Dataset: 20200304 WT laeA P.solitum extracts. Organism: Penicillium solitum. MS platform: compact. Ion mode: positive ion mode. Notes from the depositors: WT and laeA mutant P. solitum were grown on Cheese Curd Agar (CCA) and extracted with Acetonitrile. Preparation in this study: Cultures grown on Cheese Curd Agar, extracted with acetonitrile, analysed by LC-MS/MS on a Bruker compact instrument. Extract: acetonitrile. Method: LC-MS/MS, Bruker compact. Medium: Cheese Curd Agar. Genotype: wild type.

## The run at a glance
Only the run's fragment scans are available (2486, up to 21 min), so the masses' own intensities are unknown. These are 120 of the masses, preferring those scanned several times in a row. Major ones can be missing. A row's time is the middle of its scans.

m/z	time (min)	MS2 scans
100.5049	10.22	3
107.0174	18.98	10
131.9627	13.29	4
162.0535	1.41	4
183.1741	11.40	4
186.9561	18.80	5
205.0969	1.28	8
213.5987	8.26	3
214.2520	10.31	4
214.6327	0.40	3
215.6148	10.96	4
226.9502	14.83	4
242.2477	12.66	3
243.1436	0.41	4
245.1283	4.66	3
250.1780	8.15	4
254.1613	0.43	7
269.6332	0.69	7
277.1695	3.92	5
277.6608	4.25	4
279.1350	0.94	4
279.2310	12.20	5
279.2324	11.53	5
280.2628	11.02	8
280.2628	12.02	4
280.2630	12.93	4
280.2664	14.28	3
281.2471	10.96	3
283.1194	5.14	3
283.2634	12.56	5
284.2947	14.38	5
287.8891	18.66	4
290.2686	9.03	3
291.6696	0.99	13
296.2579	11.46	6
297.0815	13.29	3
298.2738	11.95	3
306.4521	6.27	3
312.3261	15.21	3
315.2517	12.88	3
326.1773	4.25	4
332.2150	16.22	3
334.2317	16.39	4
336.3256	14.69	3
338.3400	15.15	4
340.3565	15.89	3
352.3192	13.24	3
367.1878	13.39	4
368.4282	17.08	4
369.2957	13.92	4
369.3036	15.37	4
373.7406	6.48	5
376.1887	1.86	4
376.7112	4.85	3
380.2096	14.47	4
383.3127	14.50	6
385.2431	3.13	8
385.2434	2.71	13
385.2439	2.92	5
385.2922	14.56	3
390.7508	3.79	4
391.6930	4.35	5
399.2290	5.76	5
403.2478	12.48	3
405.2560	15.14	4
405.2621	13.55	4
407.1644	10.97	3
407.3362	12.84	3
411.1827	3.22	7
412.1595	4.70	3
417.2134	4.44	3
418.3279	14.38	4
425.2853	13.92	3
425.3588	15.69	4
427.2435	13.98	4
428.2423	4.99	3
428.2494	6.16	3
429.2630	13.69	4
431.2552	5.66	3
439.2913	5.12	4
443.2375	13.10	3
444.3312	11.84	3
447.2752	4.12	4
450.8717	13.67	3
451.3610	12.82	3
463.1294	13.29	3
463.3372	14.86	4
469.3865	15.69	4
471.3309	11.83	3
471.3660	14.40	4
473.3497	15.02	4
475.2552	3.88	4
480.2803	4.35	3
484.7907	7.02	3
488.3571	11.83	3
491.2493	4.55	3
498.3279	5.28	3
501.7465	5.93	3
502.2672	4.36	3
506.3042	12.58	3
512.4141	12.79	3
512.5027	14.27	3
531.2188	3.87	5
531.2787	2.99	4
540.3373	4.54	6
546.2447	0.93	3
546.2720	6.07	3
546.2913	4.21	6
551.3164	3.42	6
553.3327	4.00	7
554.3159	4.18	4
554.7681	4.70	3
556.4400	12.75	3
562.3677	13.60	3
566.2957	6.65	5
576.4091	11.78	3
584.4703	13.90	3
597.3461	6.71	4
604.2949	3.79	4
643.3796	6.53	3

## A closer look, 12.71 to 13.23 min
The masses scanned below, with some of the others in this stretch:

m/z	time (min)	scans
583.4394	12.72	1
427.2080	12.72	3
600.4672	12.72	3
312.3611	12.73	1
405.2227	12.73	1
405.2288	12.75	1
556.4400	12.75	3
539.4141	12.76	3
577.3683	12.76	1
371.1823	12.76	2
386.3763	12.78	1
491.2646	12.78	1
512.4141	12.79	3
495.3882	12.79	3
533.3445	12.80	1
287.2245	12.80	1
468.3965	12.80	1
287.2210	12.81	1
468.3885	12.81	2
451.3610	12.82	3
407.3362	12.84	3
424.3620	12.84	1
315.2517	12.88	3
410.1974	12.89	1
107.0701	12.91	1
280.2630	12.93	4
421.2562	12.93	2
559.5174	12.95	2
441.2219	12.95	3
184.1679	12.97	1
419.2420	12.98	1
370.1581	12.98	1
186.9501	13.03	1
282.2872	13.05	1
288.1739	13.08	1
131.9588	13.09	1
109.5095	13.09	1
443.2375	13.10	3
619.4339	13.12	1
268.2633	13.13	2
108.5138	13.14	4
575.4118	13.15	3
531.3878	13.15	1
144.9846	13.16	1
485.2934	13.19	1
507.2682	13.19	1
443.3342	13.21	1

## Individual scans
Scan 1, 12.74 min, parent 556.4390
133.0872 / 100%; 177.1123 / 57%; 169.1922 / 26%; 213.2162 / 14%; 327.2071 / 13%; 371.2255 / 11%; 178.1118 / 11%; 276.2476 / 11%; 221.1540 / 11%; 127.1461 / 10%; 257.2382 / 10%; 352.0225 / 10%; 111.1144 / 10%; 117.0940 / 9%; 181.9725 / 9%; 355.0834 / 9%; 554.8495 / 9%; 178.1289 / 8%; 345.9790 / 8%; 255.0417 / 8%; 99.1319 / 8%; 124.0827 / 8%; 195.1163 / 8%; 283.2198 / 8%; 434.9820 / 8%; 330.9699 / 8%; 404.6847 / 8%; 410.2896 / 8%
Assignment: Ion C28H62NO9+, likely [M+NH4]+ of C28H58O9; structure open. (p = 0.90).
Ranked candidates for C28H58O9 [M+NH4]+: Octaethylene glycol monododecyl ether, CCCCCCCCCCCCOCCOCCOCCOCCOCCOCCOCCOCCO (50%) | CCCCCCOCCOCCOCCOCCOCCOCCOCCOCCOCCCCCC (4%) | not listed (46%)
Peak assignments: 133.0872 = C6H13O3+ | 177.1123 = C8H17O4+ | 195.1163 = C15H15+ | 221.1540 = C14H21O2+ | 371.2255 = C16H35O9+

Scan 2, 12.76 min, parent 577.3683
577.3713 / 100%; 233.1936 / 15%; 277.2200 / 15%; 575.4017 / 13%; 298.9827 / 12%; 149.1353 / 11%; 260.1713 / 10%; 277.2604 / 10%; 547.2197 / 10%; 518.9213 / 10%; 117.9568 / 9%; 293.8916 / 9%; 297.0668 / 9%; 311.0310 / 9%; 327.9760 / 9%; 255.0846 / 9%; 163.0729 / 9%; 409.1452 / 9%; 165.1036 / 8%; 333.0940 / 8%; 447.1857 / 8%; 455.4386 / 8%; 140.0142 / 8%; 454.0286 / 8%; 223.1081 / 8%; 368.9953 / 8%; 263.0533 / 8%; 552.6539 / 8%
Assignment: Elutes with scan 1, and together they fit one molecule, C28H58O9, as [M+NH4]+ there and [M+K]+ here. The ion is then C28H58KO9+.

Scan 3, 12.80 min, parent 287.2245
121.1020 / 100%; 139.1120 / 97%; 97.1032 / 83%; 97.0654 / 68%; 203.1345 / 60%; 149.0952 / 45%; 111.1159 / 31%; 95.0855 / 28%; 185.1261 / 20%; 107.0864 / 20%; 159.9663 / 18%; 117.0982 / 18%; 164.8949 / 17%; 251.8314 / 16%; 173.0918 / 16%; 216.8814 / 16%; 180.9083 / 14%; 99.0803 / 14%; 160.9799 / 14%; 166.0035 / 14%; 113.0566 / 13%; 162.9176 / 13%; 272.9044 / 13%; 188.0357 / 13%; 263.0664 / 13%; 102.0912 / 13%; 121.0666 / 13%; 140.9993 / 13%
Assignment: Tentative composition C16H31O4+. This scan alone may not settle the call. Some main peaks are unassigned, so the spectrum may be mixed.

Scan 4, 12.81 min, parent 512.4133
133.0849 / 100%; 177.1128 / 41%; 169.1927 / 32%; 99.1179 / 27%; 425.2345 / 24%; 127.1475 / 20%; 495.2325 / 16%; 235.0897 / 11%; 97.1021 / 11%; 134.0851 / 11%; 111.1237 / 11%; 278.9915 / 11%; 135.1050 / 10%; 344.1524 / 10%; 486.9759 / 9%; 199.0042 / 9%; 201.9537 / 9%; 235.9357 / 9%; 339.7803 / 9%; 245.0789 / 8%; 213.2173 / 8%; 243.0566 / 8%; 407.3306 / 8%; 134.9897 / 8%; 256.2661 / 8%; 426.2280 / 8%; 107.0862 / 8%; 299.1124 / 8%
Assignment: [M+NH4]+ of C26H54O8; a weak lead is Dodecylheptaglycol, CCCCCCCCCCCCOCCOCCOCCOCCOCCOCCOCCO or something close to it. (p = 0.69).
Peak assignments: 97.1021 = C7H13+ | 99.1179 = C7H15+ | 107.0862 = C8H11+ | 127.1475 = C9H19+ | 133.0849 = C6H13O3+ | 177.1128 = C8H17O4+ | 256.2661 = C16H34NO+

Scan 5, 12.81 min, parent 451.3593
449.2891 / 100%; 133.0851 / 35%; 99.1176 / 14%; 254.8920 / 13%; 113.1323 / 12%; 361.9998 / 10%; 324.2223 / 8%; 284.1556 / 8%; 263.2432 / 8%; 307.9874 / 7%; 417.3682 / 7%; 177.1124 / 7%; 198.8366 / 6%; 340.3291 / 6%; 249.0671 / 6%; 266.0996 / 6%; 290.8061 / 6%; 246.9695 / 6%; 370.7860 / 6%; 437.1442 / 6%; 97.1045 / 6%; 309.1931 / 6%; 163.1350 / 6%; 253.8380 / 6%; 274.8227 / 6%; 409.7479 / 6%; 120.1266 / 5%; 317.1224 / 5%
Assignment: Tentative composition C24H51O7+. Another ion of the same compound would help confirm this. Some main peaks are unassigned, so the spectrum may be mixed.

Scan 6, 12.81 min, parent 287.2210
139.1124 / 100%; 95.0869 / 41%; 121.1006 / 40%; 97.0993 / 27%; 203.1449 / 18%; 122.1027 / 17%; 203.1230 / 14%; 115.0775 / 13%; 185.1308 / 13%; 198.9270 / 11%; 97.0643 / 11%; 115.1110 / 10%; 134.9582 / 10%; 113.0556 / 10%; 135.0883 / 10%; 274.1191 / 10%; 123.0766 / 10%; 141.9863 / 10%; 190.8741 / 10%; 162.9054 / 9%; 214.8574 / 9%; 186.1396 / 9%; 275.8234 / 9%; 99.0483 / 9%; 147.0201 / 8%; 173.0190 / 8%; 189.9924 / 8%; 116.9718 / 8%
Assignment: Tentative composition C16H31O4+. (p = 0.80).
Ranked candidates for C16H30O4 [M+H]+: Diisopropyl sebacate, CC(C)OC(=O)CCCCCCCCC(=O)OC(C)C (10%) | 1-O-ethyl 10-O-(2-methylpropyl) decanedioate, CCOC(=O)CCCCCCCCC(=O)OCC(C)C (7%) | not listed (83%)
Peak assignments: 95.0869 = C7H11+ | 97.0643 = C6H9O+ | 115.1110 = C7H15O+ | 121.1006 = C9H13+ | 139.1124 = C9H15O+ | 185.1308 = C14H17+ | 203.1449 = C14H19O+

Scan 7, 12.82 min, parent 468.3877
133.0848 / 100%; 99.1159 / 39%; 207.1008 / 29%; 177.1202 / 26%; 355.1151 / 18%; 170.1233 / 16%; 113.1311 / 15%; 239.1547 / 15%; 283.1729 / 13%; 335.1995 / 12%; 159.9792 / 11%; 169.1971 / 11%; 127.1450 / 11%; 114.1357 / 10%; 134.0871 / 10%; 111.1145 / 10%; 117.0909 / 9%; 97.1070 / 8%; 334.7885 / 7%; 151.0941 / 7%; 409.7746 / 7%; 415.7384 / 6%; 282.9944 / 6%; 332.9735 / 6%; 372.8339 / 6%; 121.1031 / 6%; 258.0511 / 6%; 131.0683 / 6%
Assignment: Ion C24H54NO7+, likely [M+NH4]+ of C24H50O7; structure open. (p = 0.74).
Ranked candidates for C24H50O7 [M+NH4]+: Hexaethylene glycol monododecyl ether, CCCCCCCCCCCCOCCOCCOCCOCCOCCOCCO (45%) | CC(C)CC(C)CC(OCCOCCOCCOCCOCCOCCO)C(C)(C)C (4%) | CCCCCCCCCCCCC(O)COCCOCCOCCOCCOCCO (4%) | not listed (47%)
Peak assignments: 99.1159 = C7H15+ | 113.1311 = C8H17+ | 117.0909 = C6H13O2+ | 121.1031 = C9H13+ | 169.1971 = C12H25+ | 283.1729 = C12H27O7+

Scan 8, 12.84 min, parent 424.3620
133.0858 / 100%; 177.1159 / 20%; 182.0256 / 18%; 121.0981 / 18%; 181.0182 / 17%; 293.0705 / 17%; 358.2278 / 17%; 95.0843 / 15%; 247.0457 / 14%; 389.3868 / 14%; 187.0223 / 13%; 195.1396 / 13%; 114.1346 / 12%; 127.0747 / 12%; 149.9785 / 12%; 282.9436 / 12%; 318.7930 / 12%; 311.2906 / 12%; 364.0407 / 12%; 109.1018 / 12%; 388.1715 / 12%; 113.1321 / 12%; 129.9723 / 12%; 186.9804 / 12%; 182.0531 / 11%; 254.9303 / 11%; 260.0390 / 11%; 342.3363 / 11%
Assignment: [M+NH4]+ of C22H46O6; a weak lead is Laureth-5, CCCCCCCCCCCCOCCOCCOCCOCCOCCO or something close to it. Some main peaks are unassigned, so the spectrum may be mixed.

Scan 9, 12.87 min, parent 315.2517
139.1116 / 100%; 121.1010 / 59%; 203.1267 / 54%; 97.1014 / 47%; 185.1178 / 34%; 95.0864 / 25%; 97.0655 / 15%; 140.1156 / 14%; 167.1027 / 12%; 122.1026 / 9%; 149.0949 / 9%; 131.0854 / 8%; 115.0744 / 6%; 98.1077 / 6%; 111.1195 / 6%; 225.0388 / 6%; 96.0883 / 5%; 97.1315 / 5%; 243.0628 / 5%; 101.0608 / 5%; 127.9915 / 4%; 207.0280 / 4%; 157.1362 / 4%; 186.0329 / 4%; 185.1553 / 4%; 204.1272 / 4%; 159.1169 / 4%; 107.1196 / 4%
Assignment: Ion C18H35O4+, likely [M+H]+ of C18H34O4; structure open. (p = 0.97).
Peak assignments: 95.0864 = C7H11+ | 97.0655 = C6H9O+ | 97.1014 = C7H13+ | 101.0608 = C5H9O2+ | 115.0744 = C6H11O2+ | 121.1010 = C9H13+ | 131.0854 = C10H11+ | 139.1116 = C9H15O+ | 149.0949 = C10H13O+ | 185.1178 = C10H17O3+ | 203.1267 = C10H19O4+

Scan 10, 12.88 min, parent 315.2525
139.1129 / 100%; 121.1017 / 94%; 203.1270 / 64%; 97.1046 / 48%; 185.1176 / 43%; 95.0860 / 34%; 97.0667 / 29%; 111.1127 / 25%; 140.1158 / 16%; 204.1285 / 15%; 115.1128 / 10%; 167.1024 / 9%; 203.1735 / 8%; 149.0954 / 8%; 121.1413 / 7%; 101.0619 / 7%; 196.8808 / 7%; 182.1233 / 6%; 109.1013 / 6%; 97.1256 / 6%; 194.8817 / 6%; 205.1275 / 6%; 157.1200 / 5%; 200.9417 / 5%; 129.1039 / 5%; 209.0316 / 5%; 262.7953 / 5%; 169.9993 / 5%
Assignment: Ion C18H35O4+, likely [M+H]+ of C18H34O4; structure open. (p = 0.96).
Peak assignments: 95.0860 = C7H11+ | 97.0667 = C6H9O+ | 109.1013 = C8H13+ | 115.1128 = C7H15O+ | 121.1017 = C9H13+ | 139.1129 = C9H15O+ | 149.0954 = C10H13O+ | 185.1176 = C10H17O3+ | 203.1270 = C10H19O4+

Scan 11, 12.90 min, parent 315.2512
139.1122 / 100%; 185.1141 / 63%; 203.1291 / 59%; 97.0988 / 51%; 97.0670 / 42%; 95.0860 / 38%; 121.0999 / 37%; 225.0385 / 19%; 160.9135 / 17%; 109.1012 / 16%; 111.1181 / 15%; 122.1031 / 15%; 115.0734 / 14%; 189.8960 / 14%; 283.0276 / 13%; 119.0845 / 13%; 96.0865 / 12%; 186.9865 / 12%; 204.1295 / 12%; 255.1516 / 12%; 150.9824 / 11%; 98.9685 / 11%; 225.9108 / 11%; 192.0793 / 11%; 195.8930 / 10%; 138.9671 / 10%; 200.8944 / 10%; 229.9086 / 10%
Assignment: Ion formula C18H35O4+; adduct and structure open. Some main peaks are unassigned, so the spectrum may be mixed.

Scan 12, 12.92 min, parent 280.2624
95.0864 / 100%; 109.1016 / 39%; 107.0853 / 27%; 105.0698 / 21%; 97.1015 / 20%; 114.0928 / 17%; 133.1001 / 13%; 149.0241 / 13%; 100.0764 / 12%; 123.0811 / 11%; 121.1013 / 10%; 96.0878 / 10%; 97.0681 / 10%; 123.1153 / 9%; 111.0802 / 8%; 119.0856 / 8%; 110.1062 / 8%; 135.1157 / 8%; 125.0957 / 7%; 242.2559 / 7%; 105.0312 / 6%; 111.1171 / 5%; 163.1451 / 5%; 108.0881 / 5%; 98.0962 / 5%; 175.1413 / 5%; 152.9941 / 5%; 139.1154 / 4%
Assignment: Tentative composition C18H34NO+. (p = 0.85).
Peak assignments: 95.0864 = C7H11+ | 97.1015 = C7H13+ | 98.0962 = C6H12N+ | 100.0764 = C5H10NO+ | 105.0698 = C8H9+ | 107.0853 = C8H11+ | 109.1016 = C8H13+ | 111.0802 = C7H11O+ | 111.1171 = C8H15+ | 114.0928 = C6H12NO+ | 119.0856 = C9H11+ | 121.1013 = C9H13+ | 123.0811 = C8H11O+ | 123.1153 = C9H15+ | 125.0957 = C8H13O+ | 133.1001 = C10H13+ | 135.1157 = C10H15+

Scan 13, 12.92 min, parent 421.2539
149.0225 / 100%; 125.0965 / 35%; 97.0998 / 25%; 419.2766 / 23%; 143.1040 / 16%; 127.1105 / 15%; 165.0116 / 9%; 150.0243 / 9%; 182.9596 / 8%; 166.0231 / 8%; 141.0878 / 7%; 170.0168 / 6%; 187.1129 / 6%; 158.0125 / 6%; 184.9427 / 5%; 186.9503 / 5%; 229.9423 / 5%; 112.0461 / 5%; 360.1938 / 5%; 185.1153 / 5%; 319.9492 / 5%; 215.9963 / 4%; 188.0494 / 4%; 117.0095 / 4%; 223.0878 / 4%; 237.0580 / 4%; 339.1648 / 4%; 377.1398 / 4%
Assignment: Tentative composition C24H37O6+. This scan alone may not settle the call. (p = 0.75).
Peak assignments: 97.0998 = C7H13+ | 125.0965 = C8H13O+ | 127.1105 = C8H15O+ | 149.0225 = C8H5O3+ | 185.1153 = C10H17O3+ | 187.1129 = C13H15O+

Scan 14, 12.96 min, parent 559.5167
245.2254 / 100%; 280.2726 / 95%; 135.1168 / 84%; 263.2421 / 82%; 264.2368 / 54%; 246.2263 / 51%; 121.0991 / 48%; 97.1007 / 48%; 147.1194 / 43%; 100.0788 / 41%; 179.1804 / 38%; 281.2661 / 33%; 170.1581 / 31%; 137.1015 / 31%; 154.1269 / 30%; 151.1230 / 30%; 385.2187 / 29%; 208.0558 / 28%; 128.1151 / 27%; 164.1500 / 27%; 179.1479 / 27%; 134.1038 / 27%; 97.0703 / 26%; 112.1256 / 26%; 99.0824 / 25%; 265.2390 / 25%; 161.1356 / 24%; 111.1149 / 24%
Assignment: Ion formula C36H67N2O2+; adduct and structure open. This scan alone may not settle the call. Some main peaks are unassigned, so the spectrum may be mixed.

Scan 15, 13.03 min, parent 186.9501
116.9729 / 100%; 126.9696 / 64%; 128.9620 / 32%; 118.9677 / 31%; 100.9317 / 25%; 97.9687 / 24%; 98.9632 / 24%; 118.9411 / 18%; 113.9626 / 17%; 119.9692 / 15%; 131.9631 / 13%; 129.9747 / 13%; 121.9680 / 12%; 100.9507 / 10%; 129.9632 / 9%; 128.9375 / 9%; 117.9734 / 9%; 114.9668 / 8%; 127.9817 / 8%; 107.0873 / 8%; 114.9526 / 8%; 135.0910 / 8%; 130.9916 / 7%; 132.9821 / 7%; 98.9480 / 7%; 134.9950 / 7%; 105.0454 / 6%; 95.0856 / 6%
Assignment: Likely inorganic or metal-containing ion. (p = 0.80)

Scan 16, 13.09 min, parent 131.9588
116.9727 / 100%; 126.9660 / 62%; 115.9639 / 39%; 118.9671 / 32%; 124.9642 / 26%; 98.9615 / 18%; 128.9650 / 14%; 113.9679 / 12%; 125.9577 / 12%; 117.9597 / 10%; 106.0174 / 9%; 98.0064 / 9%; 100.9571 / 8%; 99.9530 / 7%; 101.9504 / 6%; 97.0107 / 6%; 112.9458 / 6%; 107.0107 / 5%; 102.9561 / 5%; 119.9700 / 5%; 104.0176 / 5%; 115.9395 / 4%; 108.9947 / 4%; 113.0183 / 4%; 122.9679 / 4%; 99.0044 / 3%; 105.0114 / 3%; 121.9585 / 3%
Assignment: Likely inorganic or metal-containing ion. (p = 0.80)

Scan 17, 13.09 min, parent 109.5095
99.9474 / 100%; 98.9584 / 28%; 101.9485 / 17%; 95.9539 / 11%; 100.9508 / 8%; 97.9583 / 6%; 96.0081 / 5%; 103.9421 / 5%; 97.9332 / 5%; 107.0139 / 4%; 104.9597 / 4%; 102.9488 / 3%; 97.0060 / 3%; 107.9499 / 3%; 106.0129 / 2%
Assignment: Likely inorganic or metal-containing ion. (p = 0.80)

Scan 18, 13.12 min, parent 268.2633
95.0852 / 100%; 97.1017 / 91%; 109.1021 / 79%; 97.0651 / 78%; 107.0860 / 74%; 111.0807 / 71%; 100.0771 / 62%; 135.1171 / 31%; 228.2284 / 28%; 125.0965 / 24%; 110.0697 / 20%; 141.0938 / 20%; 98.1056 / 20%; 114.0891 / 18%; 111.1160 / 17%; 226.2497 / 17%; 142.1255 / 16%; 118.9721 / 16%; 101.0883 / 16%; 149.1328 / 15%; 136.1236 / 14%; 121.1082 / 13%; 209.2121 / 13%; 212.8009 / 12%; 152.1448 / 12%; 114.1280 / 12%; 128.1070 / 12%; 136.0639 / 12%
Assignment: Tentative composition C17H34NO+. (p = 0.57).
Peak assignments: 95.0852 = C7H11+ | 97.0651 = C6H9O+ | 97.1017 = C7H13+ | 100.0771 = C5H10NO+ | 107.0860 = C8H11+ | 109.1021 = C8H13+ | 111.0807 = C7H11O+ | 111.1160 = C8H15+ | 114.1280 = C7H16N+ | 125.0965 = C8H13O+ | 128.1070 = C7H14NO+ | 135.1171 = C10H15+ | 152.1448 = C10H18N+

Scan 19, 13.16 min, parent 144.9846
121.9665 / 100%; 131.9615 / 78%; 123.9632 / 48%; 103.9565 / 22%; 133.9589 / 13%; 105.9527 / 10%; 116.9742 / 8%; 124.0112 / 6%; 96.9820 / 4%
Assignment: Likely inorganic or metal-containing ion. (p = 0.80)

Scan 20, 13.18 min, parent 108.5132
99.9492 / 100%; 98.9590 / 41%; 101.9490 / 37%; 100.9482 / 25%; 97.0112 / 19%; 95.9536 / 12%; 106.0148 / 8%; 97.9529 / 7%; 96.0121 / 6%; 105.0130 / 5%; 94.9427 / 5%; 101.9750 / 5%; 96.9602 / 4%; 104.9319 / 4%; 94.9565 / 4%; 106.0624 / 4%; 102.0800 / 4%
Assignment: Likely inorganic or metal-containing ion. (p = 0.80)

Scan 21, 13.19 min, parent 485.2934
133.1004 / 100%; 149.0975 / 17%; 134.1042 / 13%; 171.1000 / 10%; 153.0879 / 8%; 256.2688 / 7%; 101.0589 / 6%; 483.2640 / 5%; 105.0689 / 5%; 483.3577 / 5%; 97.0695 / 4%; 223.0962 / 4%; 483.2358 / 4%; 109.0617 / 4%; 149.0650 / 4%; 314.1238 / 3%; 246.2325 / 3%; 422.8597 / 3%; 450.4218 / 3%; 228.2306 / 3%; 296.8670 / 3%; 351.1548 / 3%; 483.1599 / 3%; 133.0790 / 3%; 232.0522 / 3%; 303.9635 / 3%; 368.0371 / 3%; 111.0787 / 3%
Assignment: Likely CCCc1ccc(C2OC(C(O)CO)C3OC(c4ccc(CCC)cc4)OC(CCC)C3O2)cc1 (C29H40O6, [M+H]+). (p = 0.85).
Ranked candidates for C29H40O6 [M+H]+: CCCc1ccc(C2OC(C(O)CO)C3OC(c4ccc(CCC)cc4)OC(CCC)C3O2)cc1 (85%) | not listed (15%)
Peak assignments: 101.0589 = C5H9O2+ | 105.0689 = C8H9+ | 133.1004 = C10H13+ | 149.0975 = C10H13O+ | 171.1000 = C9H15O3+ | 223.0962 = C12H15O4+

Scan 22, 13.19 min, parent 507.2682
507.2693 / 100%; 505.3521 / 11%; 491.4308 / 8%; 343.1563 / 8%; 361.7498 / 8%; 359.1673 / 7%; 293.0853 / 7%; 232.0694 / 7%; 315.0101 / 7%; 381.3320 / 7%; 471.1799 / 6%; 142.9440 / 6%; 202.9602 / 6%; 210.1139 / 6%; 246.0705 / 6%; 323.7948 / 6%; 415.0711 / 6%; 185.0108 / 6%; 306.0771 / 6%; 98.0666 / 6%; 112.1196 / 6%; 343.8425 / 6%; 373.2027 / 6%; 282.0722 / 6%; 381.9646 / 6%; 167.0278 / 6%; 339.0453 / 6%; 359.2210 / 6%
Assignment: Tentative composition C29H40NaO6+. Another ion of the same compound would help confirm this.

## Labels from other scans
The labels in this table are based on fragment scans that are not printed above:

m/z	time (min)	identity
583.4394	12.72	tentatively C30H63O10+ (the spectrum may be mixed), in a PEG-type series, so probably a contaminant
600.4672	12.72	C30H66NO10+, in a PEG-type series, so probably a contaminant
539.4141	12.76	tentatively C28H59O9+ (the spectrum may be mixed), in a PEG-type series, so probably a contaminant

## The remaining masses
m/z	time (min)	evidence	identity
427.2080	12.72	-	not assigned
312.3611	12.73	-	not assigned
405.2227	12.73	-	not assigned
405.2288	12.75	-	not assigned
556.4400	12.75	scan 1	probably C28H58O9 [M+NH4]+, in a PEG-type series, so probably a contaminant
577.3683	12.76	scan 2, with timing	probably [M+K]+ of the molecule that gives 556.4400 (C28H58O9), in a PEG-type series, so probably a contaminant
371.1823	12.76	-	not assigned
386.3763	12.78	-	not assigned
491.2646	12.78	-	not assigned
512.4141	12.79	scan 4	tentatively Dodecylheptaglycol or an isomer, C26H54O8 [M+NH4]+, usually a lab contaminant
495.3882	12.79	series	likely an ethoxylated polymer, one of a series with steps of C2H4O
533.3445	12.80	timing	probably [M+K]+ of the molecule that gives 512.4141 (tentatively Dodecylheptaglycol or an isomer), usually a lab contaminant
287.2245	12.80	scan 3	tentatively C16H31O4+ (the spectrum may be mixed)
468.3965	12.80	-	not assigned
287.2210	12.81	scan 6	tentatively C16H31O4+
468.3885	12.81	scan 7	probably C24H50O7 [M+NH4]+, in a PEG-type series, so probably a contaminant
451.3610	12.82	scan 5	tentatively C24H51O7+ (the spectrum may be mixed), in a PEG-type series, so probably a contaminant
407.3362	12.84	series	likely an ethoxylated polymer, one of a series with steps of C2H4O
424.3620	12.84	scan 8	tentatively Laureth-5 or an isomer, C22H46O6 [M+NH4]+ (the spectrum may be mixed), usually a lab contaminant
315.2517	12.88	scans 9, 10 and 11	probably C18H34O4 [M+H]+
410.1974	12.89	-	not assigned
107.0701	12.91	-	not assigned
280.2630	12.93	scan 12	tentatively C18H34NO+
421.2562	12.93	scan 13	tentatively C24H37O6+
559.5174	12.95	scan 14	probably C36H67N2O2+ (the spectrum may be mixed)
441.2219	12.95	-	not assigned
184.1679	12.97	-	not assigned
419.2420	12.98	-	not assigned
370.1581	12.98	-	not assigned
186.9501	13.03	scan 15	probably an inorganic or metal-containing ion
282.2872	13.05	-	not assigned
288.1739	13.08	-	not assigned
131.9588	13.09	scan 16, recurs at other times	probably an inorganic or metal-containing ion (perhaps background, or a peak's tail)
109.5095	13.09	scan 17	probably an inorganic or metal-containing ion
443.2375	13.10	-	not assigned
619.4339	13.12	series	likely an ethoxylated polymer, one of a series with steps of C2H4O
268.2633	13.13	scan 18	tentatively C17H34NO+
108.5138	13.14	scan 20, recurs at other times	probably an inorganic or metal-containing ion (perhaps background, or a peak's tail)
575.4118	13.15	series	likely an ethoxylated polymer, one of a series with steps of C2H4O
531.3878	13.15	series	likely an ethoxylated polymer, one of a series with steps of C2H4O
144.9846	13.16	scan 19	probably an inorganic or metal-containing ion
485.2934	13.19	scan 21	likely CCCc1ccc(C2OC(C(O)CO)C3OC(c4ccc(CCC)cc4)OC(CCC)C3O2)cc1, C29H40O6 [M+H]+
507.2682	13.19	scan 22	tentatively C29H40NaO6+
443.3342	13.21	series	likely an ethoxylated polymer, one of a series with steps of C2H4O

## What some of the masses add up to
- At 12.75 min, 2 masses probably come from one molecule, C28H58O9, in a PEG-type series, so probably a contaminant: 556.4400 [M+NH4]+ and 577.3683 [M+K]+.
- At 12.79 min, 2 masses probably come from one molecule, tentatively Dodecylheptaglycol or an isomer (C26H54O8), usually a lab contaminant: 512.4141 [M+NH4]+ and 533.3445 [M+K]+.